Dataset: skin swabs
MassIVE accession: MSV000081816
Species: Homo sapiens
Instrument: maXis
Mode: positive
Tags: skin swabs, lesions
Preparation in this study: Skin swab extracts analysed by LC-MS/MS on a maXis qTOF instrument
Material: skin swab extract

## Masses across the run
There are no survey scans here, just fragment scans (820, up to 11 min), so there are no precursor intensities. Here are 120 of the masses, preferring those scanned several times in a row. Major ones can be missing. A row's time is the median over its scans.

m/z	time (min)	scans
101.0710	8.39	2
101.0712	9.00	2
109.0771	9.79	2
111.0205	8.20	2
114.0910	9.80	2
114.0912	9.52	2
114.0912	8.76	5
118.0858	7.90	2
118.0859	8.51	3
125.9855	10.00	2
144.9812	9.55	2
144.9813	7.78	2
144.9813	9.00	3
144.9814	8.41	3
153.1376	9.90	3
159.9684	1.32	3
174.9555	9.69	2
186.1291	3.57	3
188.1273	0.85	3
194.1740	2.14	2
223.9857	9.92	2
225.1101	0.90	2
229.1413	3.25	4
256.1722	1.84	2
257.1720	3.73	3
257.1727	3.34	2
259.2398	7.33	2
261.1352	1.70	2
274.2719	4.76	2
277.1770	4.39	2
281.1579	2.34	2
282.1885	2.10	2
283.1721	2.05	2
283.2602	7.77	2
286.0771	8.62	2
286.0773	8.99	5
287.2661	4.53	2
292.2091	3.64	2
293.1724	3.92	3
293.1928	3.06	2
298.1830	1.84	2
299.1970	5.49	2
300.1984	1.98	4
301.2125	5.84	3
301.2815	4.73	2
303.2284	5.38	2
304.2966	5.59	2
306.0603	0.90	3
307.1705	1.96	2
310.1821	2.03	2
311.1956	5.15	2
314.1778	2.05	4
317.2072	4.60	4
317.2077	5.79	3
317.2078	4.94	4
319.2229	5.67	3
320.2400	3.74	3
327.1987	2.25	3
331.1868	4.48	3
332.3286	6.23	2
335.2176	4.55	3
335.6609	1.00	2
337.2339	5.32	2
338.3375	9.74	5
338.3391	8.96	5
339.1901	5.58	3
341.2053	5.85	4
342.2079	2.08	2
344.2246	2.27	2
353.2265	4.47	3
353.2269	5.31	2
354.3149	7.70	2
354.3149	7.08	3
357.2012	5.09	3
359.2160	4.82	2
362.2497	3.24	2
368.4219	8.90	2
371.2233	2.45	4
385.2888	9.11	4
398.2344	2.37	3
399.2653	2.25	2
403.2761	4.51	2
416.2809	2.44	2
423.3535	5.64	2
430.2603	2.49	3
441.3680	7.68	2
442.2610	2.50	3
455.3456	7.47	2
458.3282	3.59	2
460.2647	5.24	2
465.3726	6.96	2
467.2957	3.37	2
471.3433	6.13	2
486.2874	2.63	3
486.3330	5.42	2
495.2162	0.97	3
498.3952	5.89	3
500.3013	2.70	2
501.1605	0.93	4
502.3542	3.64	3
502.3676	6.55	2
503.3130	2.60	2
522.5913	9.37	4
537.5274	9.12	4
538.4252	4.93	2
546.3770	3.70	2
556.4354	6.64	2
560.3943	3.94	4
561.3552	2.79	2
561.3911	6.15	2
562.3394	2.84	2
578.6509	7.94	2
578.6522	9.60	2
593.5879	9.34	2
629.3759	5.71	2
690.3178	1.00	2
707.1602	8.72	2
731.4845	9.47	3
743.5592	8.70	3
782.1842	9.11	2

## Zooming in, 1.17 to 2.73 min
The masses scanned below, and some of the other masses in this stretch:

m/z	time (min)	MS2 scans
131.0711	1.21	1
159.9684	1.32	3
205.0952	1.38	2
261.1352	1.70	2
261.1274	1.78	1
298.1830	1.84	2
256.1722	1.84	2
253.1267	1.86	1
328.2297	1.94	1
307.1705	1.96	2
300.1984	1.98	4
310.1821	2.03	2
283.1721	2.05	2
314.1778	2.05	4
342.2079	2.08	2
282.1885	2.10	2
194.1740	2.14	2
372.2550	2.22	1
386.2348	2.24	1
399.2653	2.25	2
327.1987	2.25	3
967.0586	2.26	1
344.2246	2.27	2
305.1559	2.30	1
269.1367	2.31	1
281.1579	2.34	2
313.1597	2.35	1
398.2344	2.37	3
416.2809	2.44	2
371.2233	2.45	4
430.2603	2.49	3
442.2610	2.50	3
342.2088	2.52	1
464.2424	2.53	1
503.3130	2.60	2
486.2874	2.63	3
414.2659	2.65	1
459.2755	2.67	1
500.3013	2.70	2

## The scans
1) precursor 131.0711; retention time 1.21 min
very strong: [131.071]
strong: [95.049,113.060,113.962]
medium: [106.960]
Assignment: Ion C6H11O3+, likely [M+H]+ of C6H10O3; structure open. Confidence 0.80.
Assigned peaks:
  m/z 131.071 C6H11O3+ precursor
  m/z 113.060 C6H9O2+ (H2O lost)
  m/z 95.049 C6H7O+ (2 H2O lost)
Possible structures for C6H10O3 [M+H]+ (probability):
  Mevalolactone, CC1(O)CCOC(=O)C1 0.12
  2-hydroxy-2,4-dimethyloxolan-3-one, CC1COC(C)(O)C1=O 0.05
  5-hydroxy-5-methyloxan-2-one, CC1(O)CCC(=O)OC1 0.04
  4-hydroxy-3,4-dimethyloxolan-2-one, CC1C(=O)OCC1(C)O 0.04
  none of these 0.75

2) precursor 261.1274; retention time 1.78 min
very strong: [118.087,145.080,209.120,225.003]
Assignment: Best ion formula, uncertain: C10H22NaO6+. Another ion of the same compound would help confirm this.

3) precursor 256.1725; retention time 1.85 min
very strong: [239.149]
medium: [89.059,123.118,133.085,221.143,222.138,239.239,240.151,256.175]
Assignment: Likely pentaethylene glycol, OCCOCCOCCOCCOCCO (C10H22O6, [M+NH4]+). Confidence 0.88.
Assigned peaks:
  m/z 256.175 C10H26NO6+ precursor
  m/z 239.149 C10H23O6+ (NH3 lost)
  m/z 133.085 C6H13O3+ from *CCOCCOCCO
  m/z 123.118 C9H15+
  m/z 89.059 C4H9O2+ from *CCOCCO
Possible structures for C10H22O6 [M+NH4]+ (probability):
  pentaethylene glycol, OCCOCCOCCOCCOCCO 0.88
  none of these 0.12

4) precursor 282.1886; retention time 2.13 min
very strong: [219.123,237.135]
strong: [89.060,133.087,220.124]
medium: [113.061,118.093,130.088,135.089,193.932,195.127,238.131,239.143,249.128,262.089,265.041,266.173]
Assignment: Low-mass fragments fit 89.060 C4H9O2+. Often a marker: 89.060 (polyethylene glycol unit); isomers are possible. Ranked ion formulas (unconfirmed): C12H28NO6+, score 0.16. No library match.

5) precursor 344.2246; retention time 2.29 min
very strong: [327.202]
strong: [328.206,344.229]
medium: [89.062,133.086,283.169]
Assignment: Likely heptaethylene glycol, OCCOCCOCCOCCOCCOCCOCCO (C14H30O8, [M+NH4]+). Confidence 0.89. Likely class: Organooxygen compounds. This scan alone may not settle the call.
Assigned peaks:
  m/z 344.229 C14H34NO8+ precursor
  m/z 327.202 C14H31O8+ (NH3 lost)
  m/z 133.086 C6H13O3+ from *CCOCCOCCO
Possible structures for C14H30O8 [M+NH4]+ (probability):
  heptaethylene glycol, OCCOCCOCCOCCOCCOCCOCCO 0.89
  none of these 0.11

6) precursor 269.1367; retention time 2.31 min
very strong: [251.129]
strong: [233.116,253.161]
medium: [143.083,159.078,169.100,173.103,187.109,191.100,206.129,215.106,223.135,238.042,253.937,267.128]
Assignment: Neutral losses: 2 H2O to 233.116. Ranked ion formulas (unconfirmed): C13H18N4NaO+, score 0.09. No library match.

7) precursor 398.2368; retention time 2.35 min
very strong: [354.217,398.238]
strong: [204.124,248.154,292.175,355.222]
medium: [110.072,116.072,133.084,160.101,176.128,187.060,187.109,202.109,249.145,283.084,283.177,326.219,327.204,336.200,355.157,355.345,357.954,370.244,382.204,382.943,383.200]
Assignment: Best ion formula, uncertain: C17H36NO9+. This scan alone may not settle the call.

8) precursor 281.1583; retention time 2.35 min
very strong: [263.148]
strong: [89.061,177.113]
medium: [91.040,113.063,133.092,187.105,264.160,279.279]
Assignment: Neutral losses: H2O to 263.148. Ranked ion formulas (unconfirmed): C12H25O7+, score 0.74; C13H21N4O3+, score 0.13. If right, neutral C12H24O7, [M+H]+. If C12H25O7+: assigned product ions: 263.148 C12H23O6+, 177.113 C8H17O4+, 91.040 C3H7O3+, 89.061 C4H9O2+. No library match.

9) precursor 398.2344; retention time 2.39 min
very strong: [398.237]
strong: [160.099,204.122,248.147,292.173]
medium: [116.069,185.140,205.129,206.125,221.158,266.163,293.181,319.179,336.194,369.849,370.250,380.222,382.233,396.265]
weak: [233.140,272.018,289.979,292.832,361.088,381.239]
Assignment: Ion C17H36NO9+, likely [M+H]+ of C17H35NO9; structure open. This scan alone may not settle the call. Confidence 0.85.
Assigned peaks:
  m/z 398.237 C17H36NO9+ precursor
  m/z 292.173 C13H26NO6+ (C4H10O3 lost)
  m/z 248.147 C11H22NO5+ (C6H14O4 lost)
  m/z 233.140 C11H21O5+ (C6H15NO4 lost)
  m/z 204.122 C9H18NO4+ (C8H18O5 lost)
  m/z 160.099 C7H14NO3+
  m/z 116.069 C5H10NO2+
Possible structures for C17H35NO9 [M+H]+ (probability):
  O=CN(CCOCCOCCOCCO)CCOCCOCCOCCO (in silico) 0.10
  none of these 0.90

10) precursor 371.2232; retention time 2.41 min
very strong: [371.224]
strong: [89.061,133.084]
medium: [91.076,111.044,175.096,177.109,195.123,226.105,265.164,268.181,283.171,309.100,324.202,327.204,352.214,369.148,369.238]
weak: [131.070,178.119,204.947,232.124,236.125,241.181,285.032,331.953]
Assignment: Best ion formula, uncertain: C16H35O9+. This scan alone may not settle the call. Confidence 0.81.
Assigned peaks:
  m/z 371.224 C16H35O9+ precursor
  m/z 327.204 C14H31O8+ (C2H4O lost)
  m/z 265.164 C12H25O6+ (C4H10O3 lost)
  m/z 241.181 C14H25O3+
  m/z 195.123 C8H19O5+ (C8H16O4 lost)
  m/z 175.096 C8H15O4+
  m/z 133.084 C6H13O3+
  m/z 131.070 C6H11O3+
  m/z 111.044 C6H7O2+
  m/z 91.076 C4H11O2+
  m/z 89.061 C4H9O2+

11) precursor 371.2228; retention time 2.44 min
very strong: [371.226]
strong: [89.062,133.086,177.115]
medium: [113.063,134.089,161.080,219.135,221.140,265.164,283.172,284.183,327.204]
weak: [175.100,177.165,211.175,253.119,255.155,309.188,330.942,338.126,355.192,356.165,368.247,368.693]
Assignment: Best ion formula, uncertain: C16H35O9+. This scan alone may not settle the call.

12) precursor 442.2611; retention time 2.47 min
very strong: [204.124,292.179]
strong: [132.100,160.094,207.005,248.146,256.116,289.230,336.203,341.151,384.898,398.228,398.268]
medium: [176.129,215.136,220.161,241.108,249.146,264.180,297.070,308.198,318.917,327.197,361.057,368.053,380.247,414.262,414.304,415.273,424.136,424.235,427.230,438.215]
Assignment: Best ion formula, uncertain: C19H40NO10+. This scan alone may not settle the call.

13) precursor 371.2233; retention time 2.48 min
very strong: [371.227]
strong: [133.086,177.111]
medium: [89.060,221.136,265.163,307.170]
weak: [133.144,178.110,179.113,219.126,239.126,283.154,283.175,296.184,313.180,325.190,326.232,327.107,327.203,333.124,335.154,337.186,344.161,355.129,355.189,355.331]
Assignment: Likely Octaethylene glycol, OCCOCCOCCOCCOCCOCCOCCOCCO (C16H34O9, [M+H]+). Confidence 0.84.
Assigned peaks:
  m/z 371.227 C16H35O9+ precursor
  m/z 337.186 C15H29O8+
  m/z 327.203 C14H31O8+ (C2H4O lost)
  m/z 283.175 C12H27O7+ from *OCCOCCOCCOCCOCCOCCO
  m/z 283.154 C15H23O5+
  m/z 265.163 C12H25O6+ from *CCOCCOCCOCCOCCOCCO
  m/z 239.126 C13H19O4+
  m/z 221.136 C10H21O5+ from *CCOCCOCCOCCOCCO
  m/z 177.111 C8H17O4+ from *CCOCCOCCOCCO
  m/z 133.086 C6H13O3+ from *CCOCCOCCO
  m/z 89.060 C4H9O2+ from *CCOCCO
Possible structures for C16H34O9 [M+H]+ (probability):
  Octaethylene glycol, OCCOCCOCCOCCOCCOCCOCCOCCO 0.84
  none of these 0.16

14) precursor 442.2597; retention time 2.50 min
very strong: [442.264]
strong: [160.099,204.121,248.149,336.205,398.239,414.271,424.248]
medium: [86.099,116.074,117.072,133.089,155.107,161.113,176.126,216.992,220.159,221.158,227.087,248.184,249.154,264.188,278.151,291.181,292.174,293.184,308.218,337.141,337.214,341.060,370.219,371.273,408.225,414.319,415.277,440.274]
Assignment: Best ion formula, uncertain: C19H40NO10+. This scan alone may not settle the call. Confidence 0.68.
Assigned peaks:
  m/z 442.264 C19H40NO10+ precursor
  m/z 414.271 C18H40NO9+ (CO lost)
  m/z 408.225 C18H34NO9+
  m/z 398.239 C17H36NO9+ (C2H4O lost)
  m/z 292.174 C13H26NO6+ (C6H14O4 lost)
  m/z 291.181 C14H27O6+ (C5H13NO4 lost)
  m/z 248.184 C12H26NO4+ (C7H14O6 lost)
  m/z 248.149 C11H22NO5+ (C8H18O5 lost)
  m/z 204.121 C9H18NO4+
  m/z 155.107 C9H15O2+
Possible structures for C19H39NO10 [M+H]+ (probability):
  O=CN(CCOCCOCCOCCO)CCOCCOCCOCCOCCO (in silico) 0.12
  none of these 0.88

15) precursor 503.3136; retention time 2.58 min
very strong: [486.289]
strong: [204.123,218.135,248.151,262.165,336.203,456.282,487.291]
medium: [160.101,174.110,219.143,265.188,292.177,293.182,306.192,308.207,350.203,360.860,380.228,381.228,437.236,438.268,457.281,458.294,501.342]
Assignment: Neutral losses: NH3 to 486.289, CH3NO to 458.294. Ranked ion formulas (unconfirmed): C25H47N2O6S+, score 0.42. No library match.

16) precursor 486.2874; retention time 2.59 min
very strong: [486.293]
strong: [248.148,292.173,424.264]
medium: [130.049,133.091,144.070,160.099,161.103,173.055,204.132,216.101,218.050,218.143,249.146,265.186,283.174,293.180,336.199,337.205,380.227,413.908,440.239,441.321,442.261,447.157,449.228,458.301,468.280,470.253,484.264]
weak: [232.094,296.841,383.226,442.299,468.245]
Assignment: Neutral losses: H2O to 468.280, CO2 to 442.299. No confident formula. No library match.

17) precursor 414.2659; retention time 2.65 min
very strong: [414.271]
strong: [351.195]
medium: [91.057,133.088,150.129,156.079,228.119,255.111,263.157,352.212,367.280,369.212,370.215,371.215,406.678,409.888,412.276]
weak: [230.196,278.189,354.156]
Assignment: Low-mass fragments fit 150.129 C10H16N+. Ranked ion formulas (unconfirmed): C22H40NO4S+, score 0.29. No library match.

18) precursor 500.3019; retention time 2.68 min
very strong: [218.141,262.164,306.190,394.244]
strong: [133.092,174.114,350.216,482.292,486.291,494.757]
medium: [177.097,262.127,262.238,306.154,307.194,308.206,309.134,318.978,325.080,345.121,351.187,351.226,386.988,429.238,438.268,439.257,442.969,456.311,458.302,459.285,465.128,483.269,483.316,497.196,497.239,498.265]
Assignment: Best ion formula, uncertain: C22H46NO11+. Another ion of the same compound would help confirm this. Confidence 0.74.
Assigned peaks:
  m/z 486.291 C21H44NO11+ (CH2 lost)
  m/z 482.292 C22H44NO10+ (H2O lost)
  m/z 459.285 C20H43O11+ (C2H3N lost)
  m/z 456.311 C21H46NO9+ (CO2 lost)
  m/z 439.257 C20H39O10+ (C2H7NO lost)
  m/z 438.268 C20H40NO9+ (C2H6O2 lost)
  m/z 394.244 C18H36NO8+ (C4H10O3 lost)
  m/z 350.216 C16H32NO7+ (C6H14O4 lost)
  m/z 308.206 C14H30NO6+ (C8H16O5 lost)
  m/z 306.190 C14H28NO6+ (C8H18O5 lost)
  m/z 262.238 C14H32NO3+
  m/z 262.164 C12H24NO5+
  m/z 262.127 C11H20NO6+
  m/z 218.141 C10H20NO4+
  m/z 174.114 C8H16NO3+

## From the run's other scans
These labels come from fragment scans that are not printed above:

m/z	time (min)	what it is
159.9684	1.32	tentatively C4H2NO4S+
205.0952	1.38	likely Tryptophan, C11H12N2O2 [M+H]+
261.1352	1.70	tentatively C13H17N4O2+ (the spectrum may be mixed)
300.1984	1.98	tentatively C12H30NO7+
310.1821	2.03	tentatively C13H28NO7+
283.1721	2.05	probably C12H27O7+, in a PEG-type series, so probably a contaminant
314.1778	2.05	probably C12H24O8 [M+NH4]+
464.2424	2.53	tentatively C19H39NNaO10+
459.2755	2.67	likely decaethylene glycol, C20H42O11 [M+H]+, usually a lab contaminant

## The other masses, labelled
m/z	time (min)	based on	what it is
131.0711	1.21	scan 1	probably C6H10O3 [M+H]+
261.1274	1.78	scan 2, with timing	probably [M+Na]+ of the molecule that gives 256.1722 (likely pentaethylene glycol), usually a lab contaminant
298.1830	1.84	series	probably an ethoxylated polymer, one of a series 44.026 Da apart in neutral mass
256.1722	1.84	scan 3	likely pentaethylene glycol, C10H22O6 [M+NH4]+, usually a lab contaminant
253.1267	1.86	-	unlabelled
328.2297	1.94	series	probably an ethoxylated polymer, one of a series 44.026 Da apart in neutral mass
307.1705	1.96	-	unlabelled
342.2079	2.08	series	probably an ethoxylated polymer, one of a series 44.026 Da apart in neutral mass
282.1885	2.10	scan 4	unlabelled
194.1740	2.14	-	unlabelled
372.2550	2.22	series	probably an ethoxylated polymer, one of a series 44.026 Da apart in neutral mass
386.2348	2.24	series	probably an ethoxylated polymer, one of a series 44.026 Da apart in neutral mass
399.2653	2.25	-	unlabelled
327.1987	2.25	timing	probably [M+H]+ of the molecule that gives 344.2246 (likely heptaethylene glycol), usually a lab contaminant
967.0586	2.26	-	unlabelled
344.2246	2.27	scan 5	likely heptaethylene glycol, C14H30O8 [M+NH4]+, usually a lab contaminant
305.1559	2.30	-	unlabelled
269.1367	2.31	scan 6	unlabelled
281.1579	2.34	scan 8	unlabelled
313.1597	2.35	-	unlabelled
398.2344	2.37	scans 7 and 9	probably C17H35NO9 [M+H]+
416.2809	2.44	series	probably an ethoxylated polymer, one of a series 44.026 Da apart in neutral mass
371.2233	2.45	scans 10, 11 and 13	likely Octaethylene glycol, C16H34O9 [M+H]+, usually a lab contaminant
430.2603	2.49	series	probably an ethoxylated polymer, one of a series 44.026 Da apart in neutral mass
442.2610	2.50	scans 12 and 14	tentatively C19H40NO10+
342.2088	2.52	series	probably an ethoxylated polymer, one of a series 44.026 Da apart in neutral mass
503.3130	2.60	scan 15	unlabelled
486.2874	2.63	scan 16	unlabelled
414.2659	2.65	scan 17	unlabelled
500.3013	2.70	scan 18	tentatively C22H46NO11+

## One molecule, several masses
- At 1.84 min, 2 masses probably come from one molecule, likely pentaethylene glycol (C10H22O6), usually a lab contaminant: 256.1722 [M+NH4]+ and 261.1274 [M+Na]+.
- At 2.27 min, 2 masses probably come from one molecule, likely heptaethylene glycol (C14H30O8), usually a lab contaminant: 344.2246 [M+NH4]+ and 327.1987 [M+H]+.